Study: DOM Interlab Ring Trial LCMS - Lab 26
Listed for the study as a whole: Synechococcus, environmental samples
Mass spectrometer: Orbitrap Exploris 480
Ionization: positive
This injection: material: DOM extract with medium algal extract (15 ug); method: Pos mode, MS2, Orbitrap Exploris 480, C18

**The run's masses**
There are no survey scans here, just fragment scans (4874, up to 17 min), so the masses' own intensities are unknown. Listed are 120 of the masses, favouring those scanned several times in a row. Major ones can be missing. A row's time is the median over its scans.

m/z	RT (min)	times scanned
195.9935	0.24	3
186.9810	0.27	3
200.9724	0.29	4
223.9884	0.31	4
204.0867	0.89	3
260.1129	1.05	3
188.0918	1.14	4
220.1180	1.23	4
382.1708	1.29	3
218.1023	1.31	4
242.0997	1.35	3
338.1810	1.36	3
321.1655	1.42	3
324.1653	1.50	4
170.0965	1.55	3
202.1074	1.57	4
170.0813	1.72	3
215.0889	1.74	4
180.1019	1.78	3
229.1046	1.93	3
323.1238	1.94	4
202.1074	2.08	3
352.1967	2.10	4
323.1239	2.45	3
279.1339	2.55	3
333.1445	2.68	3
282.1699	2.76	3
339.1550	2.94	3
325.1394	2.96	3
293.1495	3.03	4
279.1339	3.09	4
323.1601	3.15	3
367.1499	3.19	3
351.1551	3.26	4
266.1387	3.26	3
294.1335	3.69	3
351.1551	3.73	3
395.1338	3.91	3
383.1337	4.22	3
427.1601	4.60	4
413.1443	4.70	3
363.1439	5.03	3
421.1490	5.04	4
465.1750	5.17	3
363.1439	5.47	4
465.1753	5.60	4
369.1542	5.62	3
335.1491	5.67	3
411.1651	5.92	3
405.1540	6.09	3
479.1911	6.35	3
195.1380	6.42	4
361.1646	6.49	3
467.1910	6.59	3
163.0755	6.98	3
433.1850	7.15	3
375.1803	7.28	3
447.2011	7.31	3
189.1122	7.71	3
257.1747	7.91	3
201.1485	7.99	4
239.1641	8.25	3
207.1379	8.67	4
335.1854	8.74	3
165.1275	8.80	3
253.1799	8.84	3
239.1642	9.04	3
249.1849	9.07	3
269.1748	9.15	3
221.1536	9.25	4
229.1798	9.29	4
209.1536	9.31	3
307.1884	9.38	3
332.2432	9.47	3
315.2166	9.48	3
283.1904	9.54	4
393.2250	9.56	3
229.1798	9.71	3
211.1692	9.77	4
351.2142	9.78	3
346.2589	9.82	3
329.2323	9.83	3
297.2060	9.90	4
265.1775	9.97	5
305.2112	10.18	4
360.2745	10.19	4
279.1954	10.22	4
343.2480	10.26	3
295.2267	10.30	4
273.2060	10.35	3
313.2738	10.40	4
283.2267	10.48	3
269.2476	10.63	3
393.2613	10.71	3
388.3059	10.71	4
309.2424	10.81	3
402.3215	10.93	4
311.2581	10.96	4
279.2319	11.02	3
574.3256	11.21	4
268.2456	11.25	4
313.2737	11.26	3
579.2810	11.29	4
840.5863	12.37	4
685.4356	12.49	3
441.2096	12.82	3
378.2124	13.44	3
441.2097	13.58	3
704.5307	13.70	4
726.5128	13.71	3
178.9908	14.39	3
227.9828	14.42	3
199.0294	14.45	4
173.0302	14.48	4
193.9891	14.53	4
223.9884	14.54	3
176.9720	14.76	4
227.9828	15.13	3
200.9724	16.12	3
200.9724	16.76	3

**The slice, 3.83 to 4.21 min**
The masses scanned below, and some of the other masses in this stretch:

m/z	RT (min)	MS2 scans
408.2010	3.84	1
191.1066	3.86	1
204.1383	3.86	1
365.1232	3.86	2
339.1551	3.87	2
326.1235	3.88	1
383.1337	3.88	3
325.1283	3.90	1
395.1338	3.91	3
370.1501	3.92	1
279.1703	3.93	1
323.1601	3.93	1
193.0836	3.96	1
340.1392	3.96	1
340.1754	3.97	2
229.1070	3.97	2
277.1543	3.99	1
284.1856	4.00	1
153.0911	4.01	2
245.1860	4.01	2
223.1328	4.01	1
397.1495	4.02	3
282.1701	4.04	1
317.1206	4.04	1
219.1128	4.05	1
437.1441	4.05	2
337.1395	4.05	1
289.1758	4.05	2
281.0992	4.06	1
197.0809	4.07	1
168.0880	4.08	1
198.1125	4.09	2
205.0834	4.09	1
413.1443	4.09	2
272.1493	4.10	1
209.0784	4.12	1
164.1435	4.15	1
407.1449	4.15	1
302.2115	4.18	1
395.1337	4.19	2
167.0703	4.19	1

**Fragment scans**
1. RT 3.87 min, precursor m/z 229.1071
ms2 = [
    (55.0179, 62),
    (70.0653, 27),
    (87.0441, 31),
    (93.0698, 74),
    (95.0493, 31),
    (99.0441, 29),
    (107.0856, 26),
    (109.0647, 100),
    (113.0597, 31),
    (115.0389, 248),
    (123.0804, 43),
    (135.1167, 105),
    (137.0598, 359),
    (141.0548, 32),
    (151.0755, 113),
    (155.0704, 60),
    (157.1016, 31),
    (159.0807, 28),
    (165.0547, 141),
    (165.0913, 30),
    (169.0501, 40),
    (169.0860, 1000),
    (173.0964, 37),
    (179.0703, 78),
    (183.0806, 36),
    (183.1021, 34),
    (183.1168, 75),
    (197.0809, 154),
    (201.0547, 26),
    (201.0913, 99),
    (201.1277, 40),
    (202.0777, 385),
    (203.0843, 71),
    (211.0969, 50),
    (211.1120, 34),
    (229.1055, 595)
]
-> Mass differences fit CH4O to 197.0809, C2H4O2 to 169.0860. Small ions: 169.0860 C9H13O3+, 155.0704 C8H11O3+, 151.0755 C9H11O2+, 137.0598 C8H9O2+, 115.0389 C5H7O3+, 109.0647 C7H9O+, 93.0698 C7H9+, 55.0179 C3H3O+.

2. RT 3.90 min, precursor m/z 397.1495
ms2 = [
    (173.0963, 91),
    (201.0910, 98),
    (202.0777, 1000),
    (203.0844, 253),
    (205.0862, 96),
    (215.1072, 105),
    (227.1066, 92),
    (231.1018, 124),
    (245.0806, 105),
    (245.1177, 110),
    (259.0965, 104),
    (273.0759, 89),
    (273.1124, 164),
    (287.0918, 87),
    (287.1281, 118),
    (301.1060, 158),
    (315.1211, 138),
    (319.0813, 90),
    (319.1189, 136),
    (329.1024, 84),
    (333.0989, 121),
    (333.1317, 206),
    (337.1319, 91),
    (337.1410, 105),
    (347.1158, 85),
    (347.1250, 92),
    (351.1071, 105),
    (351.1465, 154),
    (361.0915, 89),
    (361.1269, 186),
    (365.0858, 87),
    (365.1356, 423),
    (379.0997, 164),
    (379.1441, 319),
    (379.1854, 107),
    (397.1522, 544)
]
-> Mass differences fit C2H6O to 351.1071.

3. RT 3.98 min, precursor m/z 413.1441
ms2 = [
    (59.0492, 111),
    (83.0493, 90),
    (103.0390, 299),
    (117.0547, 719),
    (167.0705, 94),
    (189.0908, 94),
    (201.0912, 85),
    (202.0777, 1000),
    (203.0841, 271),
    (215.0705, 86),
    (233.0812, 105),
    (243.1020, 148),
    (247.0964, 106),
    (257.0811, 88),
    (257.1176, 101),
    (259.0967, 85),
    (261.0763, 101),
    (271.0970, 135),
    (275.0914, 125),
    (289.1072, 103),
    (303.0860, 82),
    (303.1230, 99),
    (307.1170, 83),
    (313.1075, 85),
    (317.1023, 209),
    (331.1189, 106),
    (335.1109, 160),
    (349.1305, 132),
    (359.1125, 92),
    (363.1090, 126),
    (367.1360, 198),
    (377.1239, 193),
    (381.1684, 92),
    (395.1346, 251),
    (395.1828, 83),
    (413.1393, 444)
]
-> C19H25O10+; most likely C19H24O10 as [M+H]+. No structure assigned. (p = 0.84).
Annotated peaks:
59.0492 = C3H7O+
83.0493 = C5H7O+
103.0390 = C4H7O3+
117.0547 = C5H9O3+
167.0705 = C9H11O3+
189.0908 = C12H13O2+
201.0912 = C13H13O2+
215.0705 = C13H11O3+
233.0812 = C13H13O4+
243.1020 = C15H15O3+
247.0964 = C14H15O4+
257.1176 = C16H17O3+
259.0967 = C15H15O4+
261.0763 = C14H13O5+
271.0970 = C16H15O4+
275.0914 = C15H15O5+
289.1072 = C16H17O5+
303.0860 = C16H15O6+
303.1230 = C17H19O5+
307.1170 = C16H19O6+
313.1075 = C18H17O5+
317.1023 = C17H17O6+
359.1125 = C19H19O7+
377.1239 = C19H21O8+
395.1346 = C19H23O9+
413.1393 = precursor

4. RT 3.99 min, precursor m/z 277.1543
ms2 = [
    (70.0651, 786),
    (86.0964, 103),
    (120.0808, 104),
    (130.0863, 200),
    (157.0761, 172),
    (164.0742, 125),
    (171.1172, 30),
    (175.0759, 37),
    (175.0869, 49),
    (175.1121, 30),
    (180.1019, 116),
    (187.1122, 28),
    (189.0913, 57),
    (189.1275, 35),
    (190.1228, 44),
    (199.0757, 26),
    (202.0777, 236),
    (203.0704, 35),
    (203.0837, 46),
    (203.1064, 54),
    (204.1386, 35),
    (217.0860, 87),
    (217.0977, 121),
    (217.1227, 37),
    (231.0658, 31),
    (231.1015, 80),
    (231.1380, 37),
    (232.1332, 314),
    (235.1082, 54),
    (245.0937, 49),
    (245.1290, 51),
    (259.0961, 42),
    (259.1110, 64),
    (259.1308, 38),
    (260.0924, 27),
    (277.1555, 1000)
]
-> C15H21N2O3+; most likely C15H20N2O3 as [M+H]+. No structure assigned. This scan alone may not settle the call. (p = 0.76).
Annotated peaks:
70.0651 = C4H8N+
86.0964 = C5H12N+
120.0808 = C8H10N+
130.0863 = C6H12NO2+
157.0761 = C10H9N2+
175.0759 = C11H11O2+
175.0869 = C10H11N2O+
180.1019 = C10H14NO2+
189.0913 = C12H13O2+
189.1275 = C13H17O+
190.1228 = C12H16NO+
203.1064 = C13H15O2+
204.1386 = C13H18NO+
217.0860 = C13H13O3+
217.0977 = C12H13N2O2+
217.1227 = C14H17O2+
231.1015 = C14H15O3+
232.1332 = C14H18NO2+
235.1082 = C12H15N2O3+
245.1290 = C14H17N2O2+
277.1555 = precursor

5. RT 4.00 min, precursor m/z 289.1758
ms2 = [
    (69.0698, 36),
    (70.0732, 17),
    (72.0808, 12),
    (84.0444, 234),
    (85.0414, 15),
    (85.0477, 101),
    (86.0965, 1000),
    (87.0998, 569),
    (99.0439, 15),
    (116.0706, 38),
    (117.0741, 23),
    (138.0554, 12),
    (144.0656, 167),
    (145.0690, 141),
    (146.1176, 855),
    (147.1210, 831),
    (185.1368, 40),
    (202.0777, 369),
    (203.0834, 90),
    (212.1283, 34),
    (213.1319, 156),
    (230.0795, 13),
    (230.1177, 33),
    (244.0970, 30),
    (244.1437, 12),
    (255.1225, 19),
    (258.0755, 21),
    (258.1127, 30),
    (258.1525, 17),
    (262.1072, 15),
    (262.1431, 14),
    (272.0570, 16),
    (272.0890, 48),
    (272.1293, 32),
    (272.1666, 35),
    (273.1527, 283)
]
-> C13H25N2O5+; most likely C13H24N2O5 as [M+H]+. No structure assigned. Some main peaks are unassigned, so the spectrum may be mixed.

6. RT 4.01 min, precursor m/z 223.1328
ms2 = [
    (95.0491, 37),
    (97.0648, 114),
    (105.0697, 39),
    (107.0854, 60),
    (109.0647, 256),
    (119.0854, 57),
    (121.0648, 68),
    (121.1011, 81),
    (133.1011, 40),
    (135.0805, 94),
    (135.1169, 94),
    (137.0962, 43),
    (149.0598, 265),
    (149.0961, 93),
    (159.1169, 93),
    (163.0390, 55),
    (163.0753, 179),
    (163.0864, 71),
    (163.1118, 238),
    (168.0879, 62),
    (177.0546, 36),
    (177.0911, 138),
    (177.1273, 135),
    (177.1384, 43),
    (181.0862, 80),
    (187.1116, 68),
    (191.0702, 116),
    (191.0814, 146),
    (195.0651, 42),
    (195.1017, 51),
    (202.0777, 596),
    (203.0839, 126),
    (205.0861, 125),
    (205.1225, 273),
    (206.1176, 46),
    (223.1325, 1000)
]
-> Composition C13H19O3+; not identified further. (p = 1.00).
Annotated peaks:
95.0491 = C6H7O+
97.0648 = C6H9O+
105.0697 = C8H9+
107.0854 = C8H11+
109.0647 = C7H9O+
119.0854 = C9H11+
121.0648 = C8H9O+
121.1011 = C9H13+
133.1011 = C10H13+
135.0805 = C9H11O+
135.1169 = C10H15+
137.0962 = C9H13O+
149.0598 = C9H9O2+
149.0961 = C10H13O+
159.1169 = C12H15+
163.0753 = C10H11O2+
163.1118 = C11H15O+
177.0911 = C11H13O2+
177.1273 = C12H17O+
181.0862 = C10H13O3+
187.1116 = C13H15O+
195.1017 = C11H15O3+
205.1225 = C13H17O2+
223.1325 = precursor

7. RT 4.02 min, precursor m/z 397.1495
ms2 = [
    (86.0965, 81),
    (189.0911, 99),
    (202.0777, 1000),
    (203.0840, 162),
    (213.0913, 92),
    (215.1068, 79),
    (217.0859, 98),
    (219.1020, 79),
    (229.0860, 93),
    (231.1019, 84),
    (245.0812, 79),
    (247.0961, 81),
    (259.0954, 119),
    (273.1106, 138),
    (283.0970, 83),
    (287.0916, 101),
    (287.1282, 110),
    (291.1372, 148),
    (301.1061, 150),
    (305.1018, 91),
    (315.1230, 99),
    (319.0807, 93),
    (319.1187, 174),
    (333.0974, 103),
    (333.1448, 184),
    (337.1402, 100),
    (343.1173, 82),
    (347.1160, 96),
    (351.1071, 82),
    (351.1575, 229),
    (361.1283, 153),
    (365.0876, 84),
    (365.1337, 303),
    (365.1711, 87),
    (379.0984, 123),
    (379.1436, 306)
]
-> Mass differences fit 2 H2O to 361.1283. Small ions: 86.0965 C5H12N+.

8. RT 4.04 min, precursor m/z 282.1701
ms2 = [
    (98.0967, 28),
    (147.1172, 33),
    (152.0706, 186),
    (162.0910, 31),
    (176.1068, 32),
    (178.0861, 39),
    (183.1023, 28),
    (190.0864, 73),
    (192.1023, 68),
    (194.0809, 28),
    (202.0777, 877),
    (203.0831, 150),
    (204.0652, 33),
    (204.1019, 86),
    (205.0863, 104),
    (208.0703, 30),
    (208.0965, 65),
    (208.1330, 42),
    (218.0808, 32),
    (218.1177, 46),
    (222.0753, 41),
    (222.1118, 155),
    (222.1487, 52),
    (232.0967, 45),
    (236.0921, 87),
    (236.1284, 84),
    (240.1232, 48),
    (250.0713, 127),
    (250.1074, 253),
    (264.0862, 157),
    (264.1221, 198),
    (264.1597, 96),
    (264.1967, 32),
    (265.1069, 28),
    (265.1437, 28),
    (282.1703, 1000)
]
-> Ion formula probably C15H24NO4+.

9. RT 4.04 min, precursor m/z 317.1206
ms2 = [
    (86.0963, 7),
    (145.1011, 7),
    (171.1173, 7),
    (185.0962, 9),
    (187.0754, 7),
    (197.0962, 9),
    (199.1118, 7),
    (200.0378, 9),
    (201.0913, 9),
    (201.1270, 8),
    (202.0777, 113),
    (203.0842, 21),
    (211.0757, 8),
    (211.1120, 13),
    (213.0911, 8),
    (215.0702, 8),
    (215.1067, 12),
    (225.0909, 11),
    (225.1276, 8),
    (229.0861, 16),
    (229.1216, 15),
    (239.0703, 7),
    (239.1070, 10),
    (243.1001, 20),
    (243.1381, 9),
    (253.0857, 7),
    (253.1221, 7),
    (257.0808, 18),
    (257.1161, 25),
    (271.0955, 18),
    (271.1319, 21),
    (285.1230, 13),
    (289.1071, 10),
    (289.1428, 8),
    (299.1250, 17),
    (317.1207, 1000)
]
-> Likely calcium adduct ion: CaC12H25N2O3S+. (p = 0.64)

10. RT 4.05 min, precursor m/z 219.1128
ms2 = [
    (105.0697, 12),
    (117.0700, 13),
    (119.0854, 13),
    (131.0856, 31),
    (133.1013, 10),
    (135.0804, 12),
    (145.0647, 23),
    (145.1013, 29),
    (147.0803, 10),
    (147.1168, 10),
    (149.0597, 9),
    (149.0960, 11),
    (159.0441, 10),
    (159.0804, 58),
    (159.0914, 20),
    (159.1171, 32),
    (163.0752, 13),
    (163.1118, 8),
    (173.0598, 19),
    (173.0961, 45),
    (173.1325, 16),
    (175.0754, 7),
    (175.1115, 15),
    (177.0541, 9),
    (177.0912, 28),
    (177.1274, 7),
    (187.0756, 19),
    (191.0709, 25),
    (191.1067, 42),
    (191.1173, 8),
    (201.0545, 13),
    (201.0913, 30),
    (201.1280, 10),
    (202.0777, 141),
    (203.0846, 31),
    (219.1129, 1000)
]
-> Ion formula probably C12H15N2O2+.

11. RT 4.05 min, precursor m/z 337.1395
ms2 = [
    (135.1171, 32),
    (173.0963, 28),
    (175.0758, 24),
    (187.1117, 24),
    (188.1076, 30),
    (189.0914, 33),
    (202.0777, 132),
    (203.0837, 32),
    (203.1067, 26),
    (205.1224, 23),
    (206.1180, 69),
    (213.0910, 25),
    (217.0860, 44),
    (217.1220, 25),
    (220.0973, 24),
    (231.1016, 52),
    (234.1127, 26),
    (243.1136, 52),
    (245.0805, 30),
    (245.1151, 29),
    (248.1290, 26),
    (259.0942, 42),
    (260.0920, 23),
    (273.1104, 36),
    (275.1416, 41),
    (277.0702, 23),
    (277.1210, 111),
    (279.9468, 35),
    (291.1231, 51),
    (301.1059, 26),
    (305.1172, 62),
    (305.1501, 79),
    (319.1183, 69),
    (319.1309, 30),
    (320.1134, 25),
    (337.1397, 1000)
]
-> Ion formula probably C16H21N2O6+. This spectrum alone may not be enough to confirm it.

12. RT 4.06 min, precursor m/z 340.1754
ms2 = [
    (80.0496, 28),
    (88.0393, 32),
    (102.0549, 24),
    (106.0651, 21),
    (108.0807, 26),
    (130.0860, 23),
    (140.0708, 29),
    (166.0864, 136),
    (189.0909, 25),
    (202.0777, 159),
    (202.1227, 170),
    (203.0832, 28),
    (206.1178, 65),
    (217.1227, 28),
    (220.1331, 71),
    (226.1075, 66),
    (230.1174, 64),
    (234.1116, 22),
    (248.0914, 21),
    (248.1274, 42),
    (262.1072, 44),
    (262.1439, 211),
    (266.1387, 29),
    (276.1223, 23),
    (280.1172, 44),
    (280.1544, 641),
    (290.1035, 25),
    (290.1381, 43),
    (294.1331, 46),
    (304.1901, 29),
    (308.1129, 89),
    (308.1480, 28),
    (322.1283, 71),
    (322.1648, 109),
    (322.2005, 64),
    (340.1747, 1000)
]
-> C17H26NO6+; most likely C17H25NO6 as [M+H]+. No structure assigned. (p = 0.86).
Annotated peaks:
80.0496 = C5H6N+
88.0393 = C3H6NO2+
140.0708 = C7H10NO2+
166.0864 = C9H12NO2+
202.1227 = C13H16NO+
206.1178 = C12H16NO2+
217.1227 = C14H17O2+
220.1331 = C13H18NO2+
226.1075 = C11H16NO4+
230.1174 = C14H16NO2+
248.1274 = C14H18NO3+
262.1072 = C14H16NO4+
262.1439 = C15H20NO3+
266.1387 = C14H20NO4+
280.1172 = C14H18NO5+
280.1544 = C15H22NO4+
290.1381 = C16H20NO4+
294.1331 = C15H20NO5+
322.1648 = C17H24NO5+
340.1747 = precursor

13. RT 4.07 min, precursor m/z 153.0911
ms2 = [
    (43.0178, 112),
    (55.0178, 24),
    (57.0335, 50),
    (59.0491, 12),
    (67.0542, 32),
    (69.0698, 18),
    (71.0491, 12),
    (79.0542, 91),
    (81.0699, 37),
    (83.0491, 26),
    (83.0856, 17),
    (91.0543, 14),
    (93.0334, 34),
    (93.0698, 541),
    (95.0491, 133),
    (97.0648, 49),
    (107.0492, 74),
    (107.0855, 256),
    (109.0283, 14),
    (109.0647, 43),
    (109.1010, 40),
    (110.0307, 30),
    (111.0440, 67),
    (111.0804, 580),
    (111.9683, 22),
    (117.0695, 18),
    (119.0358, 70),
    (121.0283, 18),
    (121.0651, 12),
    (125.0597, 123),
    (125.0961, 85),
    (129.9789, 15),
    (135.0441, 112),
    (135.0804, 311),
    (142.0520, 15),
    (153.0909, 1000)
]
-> Composition C9H13O2+; not identified further. (p = 1.00).
Annotated peaks:
43.0178 = C2H3O+
55.0178 = C3H3O+
57.0335 = C3H5O+
67.0542 = C5H7+
79.0542 = C6H7+
81.0699 = C6H9+
83.0491 = C5H7O+
93.0334 = C6H5O+
93.0698 = C7H9+
95.0491 = C6H7O+
97.0648 = C6H9O+
107.0492 = C7H7O+
107.0855 = C8H11+
109.0647 = C7H9O+
109.1010 = C8H13+
111.0440 = C6H7O2+
111.0804 = C7H11O+
125.0597 = C7H9O2+
125.0961 = C8H13O+
135.0804 = C9H11O+
153.0909 = precursor

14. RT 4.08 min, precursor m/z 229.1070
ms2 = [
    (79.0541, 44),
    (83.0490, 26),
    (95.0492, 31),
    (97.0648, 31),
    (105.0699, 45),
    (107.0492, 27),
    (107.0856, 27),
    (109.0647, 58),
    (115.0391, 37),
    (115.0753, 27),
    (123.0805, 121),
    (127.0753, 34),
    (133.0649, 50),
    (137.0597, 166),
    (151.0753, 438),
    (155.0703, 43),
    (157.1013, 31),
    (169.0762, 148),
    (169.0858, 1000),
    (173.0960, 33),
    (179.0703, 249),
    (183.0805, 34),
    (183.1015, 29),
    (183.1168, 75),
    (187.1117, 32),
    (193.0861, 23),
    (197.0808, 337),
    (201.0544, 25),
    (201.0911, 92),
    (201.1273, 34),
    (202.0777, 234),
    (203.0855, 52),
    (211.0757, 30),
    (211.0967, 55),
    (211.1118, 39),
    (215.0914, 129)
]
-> C11H17O5+; most likely C11H16O5 as [M+H]+. No structure assigned. (p = 0.96).
Annotated peaks:
79.0541 = C6H7+
105.0699 = C8H9+
109.0647 = C7H9O+
123.0805 = C8H11O+
133.0649 = C9H9O+
137.0597 = C8H9O2+
151.0753 = C9H11O2+
155.0703 = C8H11O3+
169.0858 = C9H13O3+
179.0703 = C10H11O3+
197.0808 = C10H13O4+
211.0967 = C11H15O4+
215.0914 = C10H15O5+

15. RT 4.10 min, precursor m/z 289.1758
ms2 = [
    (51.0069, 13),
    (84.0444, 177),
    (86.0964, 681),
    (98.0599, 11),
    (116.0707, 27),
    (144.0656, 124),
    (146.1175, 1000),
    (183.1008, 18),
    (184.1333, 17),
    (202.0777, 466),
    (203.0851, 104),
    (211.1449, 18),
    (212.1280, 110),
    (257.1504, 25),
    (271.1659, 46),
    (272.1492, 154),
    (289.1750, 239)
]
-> C13H25N2O5+; most likely C13H24N2O5 as [M+H]+. No structure assigned. (p = 0.95). Class: Carboxylic acids and derivatives.
Annotated peaks:
84.0444 = C4H6NO+
86.0964 = C5H12N+
144.0656 = C6H10NO3+
146.1175 = C7H16NO2+
212.1280 = C11H18NO3+
271.1659 = C13H23N2O4+
272.1492 = C13H22NO5+
289.1750 = precursor

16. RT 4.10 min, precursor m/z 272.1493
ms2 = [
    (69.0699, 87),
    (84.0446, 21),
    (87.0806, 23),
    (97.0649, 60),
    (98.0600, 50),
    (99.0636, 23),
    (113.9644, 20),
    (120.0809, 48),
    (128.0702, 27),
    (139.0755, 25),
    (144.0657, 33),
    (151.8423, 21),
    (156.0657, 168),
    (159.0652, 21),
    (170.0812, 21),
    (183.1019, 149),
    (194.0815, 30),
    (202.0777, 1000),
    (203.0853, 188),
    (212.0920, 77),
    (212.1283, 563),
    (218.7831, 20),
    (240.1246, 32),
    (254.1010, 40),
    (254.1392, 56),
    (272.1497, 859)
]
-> Elutes with scan 5, and together they fit one molecule, C13H24N2O5, as [M+H]+ there and [M+H-NH3]+ here. So this ion is probably C13H22NO5+.

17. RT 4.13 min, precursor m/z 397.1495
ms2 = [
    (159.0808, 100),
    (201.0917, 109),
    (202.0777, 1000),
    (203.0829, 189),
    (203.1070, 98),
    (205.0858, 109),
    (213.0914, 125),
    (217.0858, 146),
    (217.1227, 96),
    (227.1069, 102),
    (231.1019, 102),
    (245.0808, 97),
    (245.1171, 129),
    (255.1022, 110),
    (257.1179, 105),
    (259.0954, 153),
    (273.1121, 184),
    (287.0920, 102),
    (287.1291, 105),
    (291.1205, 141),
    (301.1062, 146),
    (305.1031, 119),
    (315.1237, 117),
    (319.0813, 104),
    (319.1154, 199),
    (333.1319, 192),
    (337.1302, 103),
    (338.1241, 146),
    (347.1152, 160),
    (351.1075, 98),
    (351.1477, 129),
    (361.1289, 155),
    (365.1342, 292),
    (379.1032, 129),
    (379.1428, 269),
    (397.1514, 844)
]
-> C19H25O9+; most likely C19H24O9 as [M+H]+. No structure assigned. (p = 0.93).
Annotated peaks:
159.0808 = C11H11O+
201.0917 = C13H13O2+
203.1070 = C13H15O2+
205.0858 = C12H13O3+
213.0914 = C14H13O2+
217.0858 = C13H13O3+
217.1227 = C14H17O2+
227.1069 = C15H15O2+
231.1019 = C14H15O3+
245.0808 = C14H13O4+
245.1171 = C15H17O3+
255.1022 = C16H15O3+
257.1179 = C16H17O3+
273.1121 = C16H17O4+
287.0920 = C16H15O5+
301.1062 = C17H17O5+
319.0813 = C16H15O7+
351.1075 = C17H19O8+
361.1289 = C19H21O7+
397.1514 = precursor

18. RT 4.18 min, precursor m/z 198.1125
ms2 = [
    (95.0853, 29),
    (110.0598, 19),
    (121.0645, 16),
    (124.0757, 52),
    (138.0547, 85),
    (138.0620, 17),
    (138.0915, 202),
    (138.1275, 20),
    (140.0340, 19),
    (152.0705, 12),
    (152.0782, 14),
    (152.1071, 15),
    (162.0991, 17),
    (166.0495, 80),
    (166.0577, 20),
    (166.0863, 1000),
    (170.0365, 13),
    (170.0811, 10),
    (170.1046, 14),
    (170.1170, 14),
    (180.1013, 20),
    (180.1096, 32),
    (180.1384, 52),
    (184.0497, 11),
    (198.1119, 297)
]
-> C10H16NO3+; most likely C10H15NO3 as [M+H]+. No structure assigned. (p = 0.90).
Annotated peaks:
124.0757 = C7H10NO+
138.0547 = C7H8NO2+
138.0915 = C8H12NO+
166.0863 = C9H12NO2+
198.1119 = precursor

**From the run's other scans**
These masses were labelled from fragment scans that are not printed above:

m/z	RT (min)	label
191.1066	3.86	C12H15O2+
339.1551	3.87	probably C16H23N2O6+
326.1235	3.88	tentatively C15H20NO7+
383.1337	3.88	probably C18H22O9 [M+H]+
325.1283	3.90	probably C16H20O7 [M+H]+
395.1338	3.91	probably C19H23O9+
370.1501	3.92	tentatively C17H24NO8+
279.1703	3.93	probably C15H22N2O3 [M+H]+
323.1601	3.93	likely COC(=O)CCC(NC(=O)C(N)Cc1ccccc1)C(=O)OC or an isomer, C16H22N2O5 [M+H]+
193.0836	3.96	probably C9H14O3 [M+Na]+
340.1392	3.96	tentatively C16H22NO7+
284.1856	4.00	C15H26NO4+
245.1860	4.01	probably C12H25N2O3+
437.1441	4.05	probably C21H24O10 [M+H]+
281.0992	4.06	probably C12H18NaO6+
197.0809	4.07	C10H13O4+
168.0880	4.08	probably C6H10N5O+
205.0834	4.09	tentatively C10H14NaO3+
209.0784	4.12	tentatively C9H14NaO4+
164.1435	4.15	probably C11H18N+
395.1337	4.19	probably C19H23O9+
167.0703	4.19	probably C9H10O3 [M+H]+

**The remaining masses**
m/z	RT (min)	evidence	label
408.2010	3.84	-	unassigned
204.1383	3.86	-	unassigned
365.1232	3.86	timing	probably [M+H-H2O]+ of the molecule that gives 383.1337 (C18H22O9)
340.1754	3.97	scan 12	probably C17H25NO6 [M+H]+
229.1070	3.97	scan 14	probably C11H16O5 [M+H]+
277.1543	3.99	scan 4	probably C15H20N2O3 [M+H]+
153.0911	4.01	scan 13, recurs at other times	C9H13O2+ (perhaps background, or a peak's tail)
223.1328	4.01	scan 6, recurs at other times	C13H19O3+ (perhaps background, or a peak's tail)
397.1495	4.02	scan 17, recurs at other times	probably C19H24O9 [M+H]+ (perhaps background, or a peak's tail)
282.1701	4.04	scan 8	tentatively C15H24NO4+
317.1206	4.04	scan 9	probably a calcium adduct ion
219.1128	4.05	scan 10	tentatively C12H15N2O2+
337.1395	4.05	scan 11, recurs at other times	tentatively C16H21N2O6+ (perhaps background, or a peak's tail)
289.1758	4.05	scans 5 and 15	probably C13H24N2O5 [M+H]+ (the spectrum may be mixed)
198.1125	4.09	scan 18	probably C10H15NO3 [M+H]+
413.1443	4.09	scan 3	probably C19H24O10 [M+H]+
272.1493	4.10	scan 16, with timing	probably [M+H-NH3]+ of the molecule that gives 289.1758 (C13H24N2O5)
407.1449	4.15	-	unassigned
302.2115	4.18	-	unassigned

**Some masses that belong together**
- At 3.88 min, 2 masses probably come from one molecule, C18H22O9: 383.1337 [M+H]+ and 365.1232 [M+H-H2O]+.
- At 4.05 min, 2 masses probably come from one molecule, C13H24N2O5: 289.1758 [M+H]+ and 272.1493 [M+H-NH3]+.